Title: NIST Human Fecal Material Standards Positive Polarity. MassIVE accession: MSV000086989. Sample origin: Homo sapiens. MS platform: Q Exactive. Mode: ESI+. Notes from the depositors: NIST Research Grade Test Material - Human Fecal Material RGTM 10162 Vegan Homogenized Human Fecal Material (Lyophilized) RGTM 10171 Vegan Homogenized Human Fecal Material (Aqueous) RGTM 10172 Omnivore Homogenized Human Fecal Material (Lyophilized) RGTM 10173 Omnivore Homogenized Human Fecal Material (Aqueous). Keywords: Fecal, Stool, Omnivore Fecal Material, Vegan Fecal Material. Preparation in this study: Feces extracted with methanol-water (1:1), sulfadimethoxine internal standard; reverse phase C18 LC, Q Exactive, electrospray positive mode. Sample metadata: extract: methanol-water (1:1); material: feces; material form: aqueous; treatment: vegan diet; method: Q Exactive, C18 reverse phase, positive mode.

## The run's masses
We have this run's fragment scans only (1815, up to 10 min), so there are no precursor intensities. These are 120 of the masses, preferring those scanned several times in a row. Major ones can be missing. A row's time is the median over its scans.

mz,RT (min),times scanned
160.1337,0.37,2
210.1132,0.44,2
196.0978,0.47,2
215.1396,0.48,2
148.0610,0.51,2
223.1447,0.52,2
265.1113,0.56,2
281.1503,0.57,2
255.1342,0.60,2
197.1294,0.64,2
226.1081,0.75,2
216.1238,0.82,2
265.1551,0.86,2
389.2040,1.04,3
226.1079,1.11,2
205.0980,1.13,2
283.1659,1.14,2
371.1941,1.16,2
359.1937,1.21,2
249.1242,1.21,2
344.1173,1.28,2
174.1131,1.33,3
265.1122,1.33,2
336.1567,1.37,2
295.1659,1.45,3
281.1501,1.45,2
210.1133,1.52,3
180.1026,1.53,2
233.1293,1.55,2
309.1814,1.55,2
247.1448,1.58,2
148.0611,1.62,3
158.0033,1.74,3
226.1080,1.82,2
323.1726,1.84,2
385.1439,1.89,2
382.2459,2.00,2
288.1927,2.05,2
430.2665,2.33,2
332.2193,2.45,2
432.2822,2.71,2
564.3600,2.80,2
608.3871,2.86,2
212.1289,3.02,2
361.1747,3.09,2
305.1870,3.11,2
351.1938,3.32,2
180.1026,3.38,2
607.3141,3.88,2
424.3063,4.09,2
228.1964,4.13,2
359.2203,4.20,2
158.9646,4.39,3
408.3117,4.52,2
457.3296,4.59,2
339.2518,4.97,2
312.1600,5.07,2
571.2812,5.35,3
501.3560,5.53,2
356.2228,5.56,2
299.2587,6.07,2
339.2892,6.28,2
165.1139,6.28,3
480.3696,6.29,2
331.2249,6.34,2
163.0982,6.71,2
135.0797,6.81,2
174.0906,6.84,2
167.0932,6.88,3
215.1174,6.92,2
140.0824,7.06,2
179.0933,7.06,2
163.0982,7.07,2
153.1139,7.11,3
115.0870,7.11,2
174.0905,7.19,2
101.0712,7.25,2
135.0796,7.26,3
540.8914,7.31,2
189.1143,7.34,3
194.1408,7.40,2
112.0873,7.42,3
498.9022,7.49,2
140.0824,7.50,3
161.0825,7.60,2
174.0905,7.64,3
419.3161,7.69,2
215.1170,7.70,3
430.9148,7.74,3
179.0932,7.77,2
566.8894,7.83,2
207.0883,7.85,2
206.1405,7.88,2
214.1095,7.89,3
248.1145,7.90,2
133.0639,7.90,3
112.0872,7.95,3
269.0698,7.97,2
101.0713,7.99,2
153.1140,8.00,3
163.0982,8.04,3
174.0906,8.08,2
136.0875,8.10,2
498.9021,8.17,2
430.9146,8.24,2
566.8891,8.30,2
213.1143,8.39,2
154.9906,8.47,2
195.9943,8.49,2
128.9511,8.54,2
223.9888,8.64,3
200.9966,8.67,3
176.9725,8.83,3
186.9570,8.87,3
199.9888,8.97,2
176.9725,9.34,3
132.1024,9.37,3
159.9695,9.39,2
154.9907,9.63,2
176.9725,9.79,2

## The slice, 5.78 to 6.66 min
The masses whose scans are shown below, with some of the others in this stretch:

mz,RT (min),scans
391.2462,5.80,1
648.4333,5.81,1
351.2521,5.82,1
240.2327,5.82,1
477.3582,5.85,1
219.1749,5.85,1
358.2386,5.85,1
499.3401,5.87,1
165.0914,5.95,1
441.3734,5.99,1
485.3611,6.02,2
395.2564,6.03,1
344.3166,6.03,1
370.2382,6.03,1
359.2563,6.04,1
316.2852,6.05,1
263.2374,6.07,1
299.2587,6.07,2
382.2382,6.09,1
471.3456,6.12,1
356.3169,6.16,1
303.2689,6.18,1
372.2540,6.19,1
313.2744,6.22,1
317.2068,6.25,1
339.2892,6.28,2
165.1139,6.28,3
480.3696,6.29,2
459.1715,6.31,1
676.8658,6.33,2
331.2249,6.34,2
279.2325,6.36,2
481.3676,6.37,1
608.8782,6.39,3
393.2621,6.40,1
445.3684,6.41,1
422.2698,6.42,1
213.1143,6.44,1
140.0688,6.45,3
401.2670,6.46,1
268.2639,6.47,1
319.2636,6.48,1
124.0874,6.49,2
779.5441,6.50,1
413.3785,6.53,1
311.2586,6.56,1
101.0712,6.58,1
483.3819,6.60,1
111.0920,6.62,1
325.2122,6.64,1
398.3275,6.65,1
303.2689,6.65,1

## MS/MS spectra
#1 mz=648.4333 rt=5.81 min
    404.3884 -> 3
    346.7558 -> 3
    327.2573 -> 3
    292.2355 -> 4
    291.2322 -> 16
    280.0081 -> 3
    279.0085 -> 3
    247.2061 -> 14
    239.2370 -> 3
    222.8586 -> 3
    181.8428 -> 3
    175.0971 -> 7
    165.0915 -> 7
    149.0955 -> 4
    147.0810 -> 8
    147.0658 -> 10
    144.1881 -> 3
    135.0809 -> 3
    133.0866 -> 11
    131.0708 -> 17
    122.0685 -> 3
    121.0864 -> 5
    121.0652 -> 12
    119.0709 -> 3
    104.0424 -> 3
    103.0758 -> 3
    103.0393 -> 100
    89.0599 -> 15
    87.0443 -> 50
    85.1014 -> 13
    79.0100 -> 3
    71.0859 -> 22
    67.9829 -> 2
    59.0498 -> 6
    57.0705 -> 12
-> Ion C33H62NO11+, likely [M+NH4]+ of C33H58O11; structure open. Estimated probability 0.98.
Peak formulas, by exact mass:
- 57.0705 = C4H9+
- 59.0498 = C3H7O+
- 71.0859 = C5H11+
- 85.1014 = C6H13+
- 87.0443 = C4H7O2+
- 89.0599 = C4H9O2+
- 103.0393 = C4H7O3+
- 121.0652 = C8H9O+
- 121.0864 = C5H13O3+
- 131.0708 = C6H11O3+
- 133.0866 = C6H13O3+
- 147.0658 = C6H11O4+
- 147.0810 = C10H11O+
- 165.0915 = C10H13O2+
- 175.0971 = C8H15O4+
- 247.2061 = C17H27O+
- 291.2322 = C19H31O2+
Structure candidates for C33H58O11 [M+NH4]+, most likely first:
- CCCCCCCCCc1ccc(OCCOCCOCCOCCOCCOCCOCCOCCOCC(=O)O)cc1 (in silico): 0.11
- CCC(C)CCC(CC)c1ccc(OCCOCCOCCOCCOCCOCCOCCOCCOCC(=O)O)cc1: 0.05
- other: 0.84

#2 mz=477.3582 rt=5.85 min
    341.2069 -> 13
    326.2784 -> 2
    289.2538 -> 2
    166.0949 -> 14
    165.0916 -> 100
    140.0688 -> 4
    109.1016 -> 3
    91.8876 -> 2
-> Ion C29H49O5+, likely [M+H]+ of C29H48O5; structure open. Estimated probability 0.95. Likely class: Prenol lipids.
Peak formulas, by exact mass:
- 165.0916 = C10H13O2+
Structure candidates for C29H48O5 [M+H]+, most likely first:
- Cc1c(C)c2c(c(C)c1O)CCC(C)(CCCC(C)CCCC(C)(O)CCCC(C)C(=O)O)O2 (in silico): 0.15
- CC1=C(C)C(=O)C(CCC(C)(O)CCCC(C)CCCC(C)CCCC(C)C(=O)O)=C(C)C1=O: 0.07
- other: 0.78

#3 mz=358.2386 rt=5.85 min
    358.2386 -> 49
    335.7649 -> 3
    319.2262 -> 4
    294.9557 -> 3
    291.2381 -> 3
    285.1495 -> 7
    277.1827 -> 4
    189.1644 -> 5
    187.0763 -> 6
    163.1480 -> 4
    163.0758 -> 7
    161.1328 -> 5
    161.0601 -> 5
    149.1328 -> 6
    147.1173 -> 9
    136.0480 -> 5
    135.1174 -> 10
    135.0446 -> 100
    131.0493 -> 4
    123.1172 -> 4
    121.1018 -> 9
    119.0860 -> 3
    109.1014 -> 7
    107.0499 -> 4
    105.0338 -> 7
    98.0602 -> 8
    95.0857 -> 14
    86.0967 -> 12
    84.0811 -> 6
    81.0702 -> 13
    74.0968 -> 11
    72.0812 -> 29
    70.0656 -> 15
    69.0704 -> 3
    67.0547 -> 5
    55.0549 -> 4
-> The ion is C22H32NO3+. Estimated probability 1.00. Likely class: Benzodioxoles.
Peak formulas, by exact mass:
- 67.0547 = C5H7+
- 70.0656 = C4H8N+
- 72.0812 = C4H10N+
- 74.0968 = C4H12N+
- 81.0702 = C6H9+
- 84.0811 = C5H10N+
- 86.0967 = C5H12N+
- 95.0857 = C7H11+
- 98.0602 = C5H8NO+
- 105.0338 = C7H5O+
- 107.0499 = C7H7O+
- 109.1014 = C8H13+
- 121.1018 = C9H13+
- 131.0493 = C9H7O+
- 135.0446 = C8H7O2+
- 135.1174 = C10H15+
- 147.1173 = C11H15+
- 149.1328 = C11H17+
- 161.0601 = C10H9O2+
- 161.1328 = C12H17+
- 163.0758 = C10H11O2+
- 163.1480 = C12H19+
- 187.0763 = C12H11O2+
- 189.1644 = C14H21+
- 285.1495 = C18H21O3+ loss of C4H11N
- 358.2386 = C22H32NO3+ (precursor)

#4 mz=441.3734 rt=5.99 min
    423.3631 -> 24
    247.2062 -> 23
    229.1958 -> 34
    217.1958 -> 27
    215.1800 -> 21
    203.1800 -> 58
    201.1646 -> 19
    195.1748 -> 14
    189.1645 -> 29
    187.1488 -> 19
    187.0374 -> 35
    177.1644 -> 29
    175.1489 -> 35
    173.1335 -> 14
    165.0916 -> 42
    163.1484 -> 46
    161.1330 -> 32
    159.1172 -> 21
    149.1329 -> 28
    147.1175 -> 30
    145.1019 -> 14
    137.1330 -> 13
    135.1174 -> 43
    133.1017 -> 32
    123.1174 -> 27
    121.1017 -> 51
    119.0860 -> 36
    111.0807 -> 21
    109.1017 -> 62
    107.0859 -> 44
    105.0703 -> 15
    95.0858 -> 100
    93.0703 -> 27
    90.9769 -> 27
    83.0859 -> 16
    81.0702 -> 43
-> The ion is C30H49O2+. Estimated probability 1.00.
Peak formulas, by exact mass:
- 81.0702 = C6H9+
- 83.0859 = C6H11+
- 93.0703 = C7H9+
- 95.0858 = C7H11+
- 105.0703 = C8H9+
- 107.0859 = C8H11+
- 109.1017 = C8H13+
- 111.0807 = C7H11O+
- 119.0860 = C9H11+
- 121.1017 = C9H13+
- 123.1174 = C9H15+
- 133.1017 = C10H13+
- 135.1174 = C10H15+
- 137.1330 = C10H17+
- 145.1019 = C11H13+
- 147.1175 = C11H15+
- 149.1329 = C11H17+
- 159.1172 = C12H15+
- 161.1330 = C12H17+
- 163.1484 = C12H19+
- 165.0916 = C10H13O2+
- 173.1335 = C13H17+
- 175.1489 = C13H19+
- 177.1644 = C13H21+
- 187.1488 = C14H19+
- 189.1645 = C14H21+
- 195.1748 = C13H23O+
- 201.1646 = C15H21+
- 203.1800 = C15H23+
- 215.1800 = C16H23+
- 217.1958 = C16H25+
- 229.1958 = C17H25+
- 247.2062 = C17H27O+
- 423.3631 = C30H47O+ loss of H2O

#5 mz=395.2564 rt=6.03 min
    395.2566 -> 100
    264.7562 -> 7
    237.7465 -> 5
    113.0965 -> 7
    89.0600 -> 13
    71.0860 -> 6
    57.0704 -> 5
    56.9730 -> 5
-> The ion is C24H36NaO3+. Another ion of the same compound would help confirm this. Estimated probability 0.97.
Peak formulas, by exact mass:
- 57.0704 = C4H9+
- 71.0860 = C5H11+
- 113.0965 = C7H13O+
- 395.2566 = C24H36NaO3+ (precursor)

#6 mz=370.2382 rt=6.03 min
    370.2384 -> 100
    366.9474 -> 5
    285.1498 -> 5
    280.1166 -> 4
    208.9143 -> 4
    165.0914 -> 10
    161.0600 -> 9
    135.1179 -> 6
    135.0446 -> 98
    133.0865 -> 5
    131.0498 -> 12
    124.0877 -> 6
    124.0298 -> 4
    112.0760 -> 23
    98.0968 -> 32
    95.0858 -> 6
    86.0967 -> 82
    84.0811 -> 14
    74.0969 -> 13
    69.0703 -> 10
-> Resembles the [M+H]+ spectrum of piperettine (O=C(CCCCC=Cc1ccc2c(c1)OCO2)N1CCCCC1, m/z 316.1907); the precursor differs by +C4H6. Formula C23H31NO3, [M+H]+. The formula is firmer than the structure.
Peak formulas, by exact mass:
- 84.0811 = C5H10N+
- 86.0967 = C5H12N+
- 98.0968 = C6H12N+
- 112.0760 = C6H10NO+
- 135.0446 = C8H7O2+
- 135.1179 = C10H15+
- 285.1498 = C18H21O3+ loss of C5H11N
- 370.2384 = C23H32NO3+ (precursor)

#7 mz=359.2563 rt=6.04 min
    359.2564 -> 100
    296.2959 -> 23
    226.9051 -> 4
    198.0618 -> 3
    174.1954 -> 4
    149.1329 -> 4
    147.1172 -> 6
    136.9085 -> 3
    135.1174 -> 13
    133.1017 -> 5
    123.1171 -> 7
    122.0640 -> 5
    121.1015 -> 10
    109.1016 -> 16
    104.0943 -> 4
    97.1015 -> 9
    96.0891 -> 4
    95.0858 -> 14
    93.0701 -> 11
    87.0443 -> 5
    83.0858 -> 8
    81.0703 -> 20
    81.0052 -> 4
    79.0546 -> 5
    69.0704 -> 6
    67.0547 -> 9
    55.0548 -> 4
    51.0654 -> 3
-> Ion formula probably C21H36NaO3+. Another ion of the same compound would help confirm this. Estimated probability 0.89.
Peak formulas, by exact mass:
- 55.0548 = C4H7+
- 67.0547 = C5H7+
- 69.0704 = C5H9+
- 79.0546 = C6H7+
- 81.0703 = C6H9+
- 83.0858 = C6H11+
- 87.0443 = C4H7O2+
- 93.0701 = C7H9+
- 95.0858 = C7H11+
- 97.1015 = C7H13+
- 109.1016 = C8H13+
- 121.1015 = C9H13+
- 123.1171 = C9H15+
- 133.1017 = C10H13+
- 135.1174 = C10H15+
- 147.1172 = C11H15+
- 149.1329 = C11H17+
- 359.2564 = C21H36NaO3+ (precursor)

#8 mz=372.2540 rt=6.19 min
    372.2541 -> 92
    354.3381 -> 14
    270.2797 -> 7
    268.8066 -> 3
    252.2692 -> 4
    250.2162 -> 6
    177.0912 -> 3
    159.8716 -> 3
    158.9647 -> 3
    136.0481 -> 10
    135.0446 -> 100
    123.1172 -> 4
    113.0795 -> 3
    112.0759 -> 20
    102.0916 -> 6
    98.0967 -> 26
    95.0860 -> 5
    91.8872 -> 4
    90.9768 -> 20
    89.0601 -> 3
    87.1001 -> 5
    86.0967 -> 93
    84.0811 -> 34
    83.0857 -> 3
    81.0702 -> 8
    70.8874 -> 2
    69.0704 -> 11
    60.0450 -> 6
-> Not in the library, but it fragments like Piperolein B (O=C(CCCCCCC=Cc1ccc2c(c1)OCO2)N1CCCCC1) offset by +28.0313 = +C2H4. Formula C23H33NO3, [M+H]+. The link is tentative.
Peak formulas, by exact mass:
- 69.0704 = C5H9+
- 84.0811 = C5H10N+
- 86.0967 = C5H12N+
- 95.0860 = C7H11+
- 98.0967 = C6H12N+
- 112.0759 = C6H10NO+
- 123.1172 = C9H15+
- 135.0446 = C8H7O2+
- 177.0912 = C11H13O2+
- 372.2541 = C23H34NO3+ (precursor)

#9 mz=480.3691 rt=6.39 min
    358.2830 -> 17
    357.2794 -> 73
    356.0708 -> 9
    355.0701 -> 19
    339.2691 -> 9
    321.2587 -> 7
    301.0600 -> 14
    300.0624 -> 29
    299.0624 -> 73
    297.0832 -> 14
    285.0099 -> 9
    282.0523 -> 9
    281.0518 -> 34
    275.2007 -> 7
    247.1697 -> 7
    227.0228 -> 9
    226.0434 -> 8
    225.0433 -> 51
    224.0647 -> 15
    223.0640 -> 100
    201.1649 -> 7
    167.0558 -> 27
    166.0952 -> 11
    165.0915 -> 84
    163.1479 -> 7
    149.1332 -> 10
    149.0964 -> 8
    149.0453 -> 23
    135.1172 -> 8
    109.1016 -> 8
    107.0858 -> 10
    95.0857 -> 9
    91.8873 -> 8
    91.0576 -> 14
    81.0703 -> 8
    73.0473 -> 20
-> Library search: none. Formula: undetermined. Low-mass fragments fit 149.1332 C11H17+, 149.0964 C10H13O+, 149.0453 C5H9O5+, 135.1172 C10H15+, 109.1016 C8H13+, 107.0858 C8H11+, 95.0857 C7H11+, 81.0703 C6H9+.

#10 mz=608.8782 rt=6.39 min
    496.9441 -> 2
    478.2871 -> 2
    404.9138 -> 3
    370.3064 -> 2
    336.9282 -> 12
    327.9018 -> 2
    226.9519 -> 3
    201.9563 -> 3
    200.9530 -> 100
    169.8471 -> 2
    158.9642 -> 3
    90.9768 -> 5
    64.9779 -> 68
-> Likely inorganic or metal-containing ion. Estimated probability 0.80.

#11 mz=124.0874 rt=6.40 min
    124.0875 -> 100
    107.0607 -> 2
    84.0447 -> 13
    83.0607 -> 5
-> The ion is C6H10N3+.

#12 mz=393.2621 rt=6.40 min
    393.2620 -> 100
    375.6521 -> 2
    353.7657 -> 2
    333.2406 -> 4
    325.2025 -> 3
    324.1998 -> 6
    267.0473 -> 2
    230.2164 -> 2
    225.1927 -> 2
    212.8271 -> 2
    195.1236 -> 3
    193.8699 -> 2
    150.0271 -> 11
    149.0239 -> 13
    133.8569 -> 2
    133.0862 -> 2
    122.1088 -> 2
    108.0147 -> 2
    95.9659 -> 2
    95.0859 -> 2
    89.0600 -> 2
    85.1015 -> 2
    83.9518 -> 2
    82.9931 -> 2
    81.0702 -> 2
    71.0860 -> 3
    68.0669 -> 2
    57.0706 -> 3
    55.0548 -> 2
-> Ion C21H38NaO5+, likely [M+Na]+ of C21H38O5; structure open.

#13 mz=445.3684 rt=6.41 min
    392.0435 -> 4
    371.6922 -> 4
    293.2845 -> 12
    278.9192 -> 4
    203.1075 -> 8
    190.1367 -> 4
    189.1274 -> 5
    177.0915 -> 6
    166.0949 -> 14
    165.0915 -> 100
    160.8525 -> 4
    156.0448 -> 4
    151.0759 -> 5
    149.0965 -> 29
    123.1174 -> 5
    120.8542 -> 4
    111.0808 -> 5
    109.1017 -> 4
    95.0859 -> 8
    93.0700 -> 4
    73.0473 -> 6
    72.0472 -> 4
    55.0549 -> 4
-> Ion C29H49O3+, likely [M+H]+ of C29H48O3; structure open. Estimated probability 0.75. Likely class: Prenol lipids.
Peak formulas, by exact mass:
- 95.0859 = C7H11+
- 109.1017 = C8H13+
- 111.0808 = C7H11O+
- 123.1174 = C9H15+
- 149.0965 = C10H13O+
- 151.0759 = C9H11O2+
- 165.0915 = C10H13O2+
- 177.0915 = C11H13O2+
- 189.1274 = C13H17O+
- 203.1075 = C13H15O2+
- 293.2845 = C20H37O+
Structure candidates for C29H48O3 [M+H]+, most likely first:
- Cc1c(C)c2c(c(C)c1O)CC(=O)C(C)(CCCC(C)CCCC(C)CCCC(C)C)O2: 0.06
- Cc1c(C)c2c(c(C)c1O)CCC(C)(CCCC(C)CCCC(C)CCCC(C)C=O)O2 (in silico): 0.03
- Cc1c(C)c2c(c(C)c1O)CCC(C)(C(=O)CCC(C)CCCC(C)CCCC(C)C)O2 (in silico): 0.03
- other: 0.88

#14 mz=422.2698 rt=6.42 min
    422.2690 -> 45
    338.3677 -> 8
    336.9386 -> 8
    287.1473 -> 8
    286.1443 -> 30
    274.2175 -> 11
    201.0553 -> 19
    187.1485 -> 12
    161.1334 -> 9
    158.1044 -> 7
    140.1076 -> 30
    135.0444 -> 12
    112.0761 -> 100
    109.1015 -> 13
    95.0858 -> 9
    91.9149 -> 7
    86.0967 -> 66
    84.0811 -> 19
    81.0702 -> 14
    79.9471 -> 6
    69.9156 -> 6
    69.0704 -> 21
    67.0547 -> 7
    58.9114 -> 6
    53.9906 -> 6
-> Ion C27H36NO3+, likely [M+H]+ of C27H35NO3; structure open. Estimated probability 0.77.
Peak formulas, by exact mass:
- 67.0547 = C5H7+
- 69.0704 = C5H9+
- 81.0702 = C6H9+
- 84.0811 = C5H10N+
- 86.0967 = C5H12N+
- 95.0858 = C7H11+
- 109.1015 = C8H13+
- 112.0761 = C6H10NO+
- 135.0444 = C8H7O2+
- 140.1076 = C8H14NO+
- 161.1334 = C12H17+
- 187.1485 = C14H19+
- 201.0553 = C12H9O3+
- 274.2175 = C18H28NO+
- 286.1443 = C17H20NO3+
- 422.2690 = C27H36NO3+ (precursor)
Structure candidates for C27H35NO3 [M+H]+, most likely first:
- CC(C)=CCCC1=CCC(C=Cc2ccc3c(c2)OCO3)C(C(=O)N2CCCCC2)C1 (in silico): 0.10
- other: 0.90

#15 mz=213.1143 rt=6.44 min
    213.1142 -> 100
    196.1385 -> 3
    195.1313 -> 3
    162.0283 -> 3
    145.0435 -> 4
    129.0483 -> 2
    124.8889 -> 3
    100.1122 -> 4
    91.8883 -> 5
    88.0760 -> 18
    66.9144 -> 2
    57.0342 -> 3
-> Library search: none. Formula: undetermined. Low-mass fragments fit 100.1122 C6H14N+, 57.0342 C3H5O+.

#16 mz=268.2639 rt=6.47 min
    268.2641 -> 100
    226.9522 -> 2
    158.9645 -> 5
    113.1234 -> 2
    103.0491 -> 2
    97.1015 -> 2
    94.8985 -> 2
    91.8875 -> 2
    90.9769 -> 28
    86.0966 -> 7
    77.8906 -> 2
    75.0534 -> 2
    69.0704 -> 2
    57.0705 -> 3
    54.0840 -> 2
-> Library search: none. Formula: undetermined. Low-mass fragments fit 97.1015 C7H13+, 86.0966 C5H12N+, 69.0704 C5H9+, 57.0705 C4H9+. Commonly read as 86.0966 (leucine or isoleucine immonium), though other structures fit.

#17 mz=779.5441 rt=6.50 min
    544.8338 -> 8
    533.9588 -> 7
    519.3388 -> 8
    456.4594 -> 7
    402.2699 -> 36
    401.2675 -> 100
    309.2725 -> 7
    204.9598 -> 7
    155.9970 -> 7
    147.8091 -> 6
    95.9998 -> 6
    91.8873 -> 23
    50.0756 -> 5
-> Ion formula probably C46H76NaO8+. Another ion of the same compound would help confirm this. Estimated probability 0.61.
Peak formulas, by exact mass:
- 401.2675 = C23H38NaO4+

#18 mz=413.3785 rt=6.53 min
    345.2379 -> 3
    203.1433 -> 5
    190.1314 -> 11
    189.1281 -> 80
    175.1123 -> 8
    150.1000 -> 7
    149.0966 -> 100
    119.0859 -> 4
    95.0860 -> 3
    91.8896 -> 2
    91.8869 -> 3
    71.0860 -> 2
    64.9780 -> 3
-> Tentatively alpha-Tocopherol, Cc1c(C)c2c(c(C)c1O)CCC(C)(CCCC(C)CCCC(C)CCCC(C)C)O2 or a related isomer (C29H50O2, [M+H-H2O]+). Estimated probability 0.60.
Peak formulas, by exact mass:
- 119.0859 = C9H11+
- 149.0966 = C10H13O+
- 175.1123 = C12H15O+
- 189.1281 = C13H17O+
- 203.1433 = C14H19O+

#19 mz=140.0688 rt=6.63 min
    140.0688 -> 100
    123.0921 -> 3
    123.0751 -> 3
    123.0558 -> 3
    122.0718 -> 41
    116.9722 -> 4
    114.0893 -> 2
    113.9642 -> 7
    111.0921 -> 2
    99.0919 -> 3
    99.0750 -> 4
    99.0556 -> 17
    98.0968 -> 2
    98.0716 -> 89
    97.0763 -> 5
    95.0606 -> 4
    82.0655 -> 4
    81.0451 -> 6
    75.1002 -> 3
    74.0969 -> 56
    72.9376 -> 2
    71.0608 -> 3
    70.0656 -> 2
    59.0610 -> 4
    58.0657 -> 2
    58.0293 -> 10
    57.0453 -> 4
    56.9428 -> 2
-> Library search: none. Formula: undetermined. Low-mass fragments fit 99.0556 C4H7N2O+, 98.0716 C4H8N3+, 81.0451 C4H5N2+, 59.0610 C2H7N2+, 58.0293 C2H4NO+.

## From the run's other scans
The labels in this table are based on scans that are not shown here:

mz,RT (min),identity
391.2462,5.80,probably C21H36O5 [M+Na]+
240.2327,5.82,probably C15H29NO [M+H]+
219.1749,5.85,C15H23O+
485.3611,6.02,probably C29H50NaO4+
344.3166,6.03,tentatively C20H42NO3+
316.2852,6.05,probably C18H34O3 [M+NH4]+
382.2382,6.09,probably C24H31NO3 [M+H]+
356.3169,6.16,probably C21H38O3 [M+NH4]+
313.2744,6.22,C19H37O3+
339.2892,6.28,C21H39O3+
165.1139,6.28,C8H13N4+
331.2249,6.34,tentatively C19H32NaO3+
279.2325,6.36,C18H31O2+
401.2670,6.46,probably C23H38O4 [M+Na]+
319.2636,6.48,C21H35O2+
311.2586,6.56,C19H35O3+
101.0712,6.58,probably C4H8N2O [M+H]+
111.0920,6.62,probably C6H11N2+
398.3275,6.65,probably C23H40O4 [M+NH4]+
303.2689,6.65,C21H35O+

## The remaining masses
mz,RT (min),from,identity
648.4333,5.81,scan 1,probably C33H58O11 [M+NH4]+
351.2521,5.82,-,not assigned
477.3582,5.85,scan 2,probably C29H48O5 [M+H]+
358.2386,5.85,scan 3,C22H32NO3+
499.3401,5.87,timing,probably [M+Na]+ of the molecule that gives 477.3582 (C29H48O5)
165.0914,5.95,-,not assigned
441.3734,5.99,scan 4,C30H49O2+
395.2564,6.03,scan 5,probably C24H36NaO3+
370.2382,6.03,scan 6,probably C23H31NO3 [M+H]+
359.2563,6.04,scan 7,tentatively C21H36NaO3+
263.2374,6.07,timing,probably [M+H-2H2O]+ of the molecule that gives 316.2852 (C18H34O3)
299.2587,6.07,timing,probably [M+H]+ of the molecule that gives 316.2852 (C18H34O3)
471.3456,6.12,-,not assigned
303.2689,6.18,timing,probably [M+H-2H2O]+ of the molecule that gives 356.3169 (C21H38O3)
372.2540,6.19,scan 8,probably C23H33NO3 [M+H]+
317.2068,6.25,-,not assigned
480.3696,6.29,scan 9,not assigned
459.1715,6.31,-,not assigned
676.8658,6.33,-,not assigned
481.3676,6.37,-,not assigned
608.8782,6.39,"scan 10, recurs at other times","probably an inorganic or metal-containing ion (perhaps background, or a peak's tail)"
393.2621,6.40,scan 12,probably C21H38O5 [M+Na]+
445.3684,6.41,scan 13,probably C29H48O3 [M+H]+
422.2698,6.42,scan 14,probably C27H35NO3 [M+H]+
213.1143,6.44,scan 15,not assigned
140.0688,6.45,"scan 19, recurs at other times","not assigned (perhaps background, or a peak's tail)"
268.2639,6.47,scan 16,not assigned
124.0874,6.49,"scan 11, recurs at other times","probably C6H10N3+ (perhaps background, or a peak's tail)"
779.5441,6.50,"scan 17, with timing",probably [2M+Na]+ of the molecule that gives 401.2670 (C23H38O4)
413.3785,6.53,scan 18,"tentatively alpha-Tocopherol or an isomer, C29H50O2 [M+H-H2O]+"
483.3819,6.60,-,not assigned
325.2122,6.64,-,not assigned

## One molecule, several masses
- At 5.85 min, 2 masses probably come from one molecule, C29H48O5: 477.3582 [M+H]+ and 499.3401 [M+Na]+.
- At 6.05 min, 3 masses probably come from one molecule, C18H34O3: 316.2852 [M+NH4]+, 299.2587 [M+H]+ and 263.2374 [M+H-2H2O]+.
- At 6.16 min, 2 masses probably come from one molecule, C21H38O3: 356.3169 [M+NH4]+ and 303.2689 [M+H-2H2O]+.
- At 6.46 min, 2 masses probably come from one molecule, C23H38O4: 401.2670 [M+Na]+ and 779.5441 [2M+Na]+.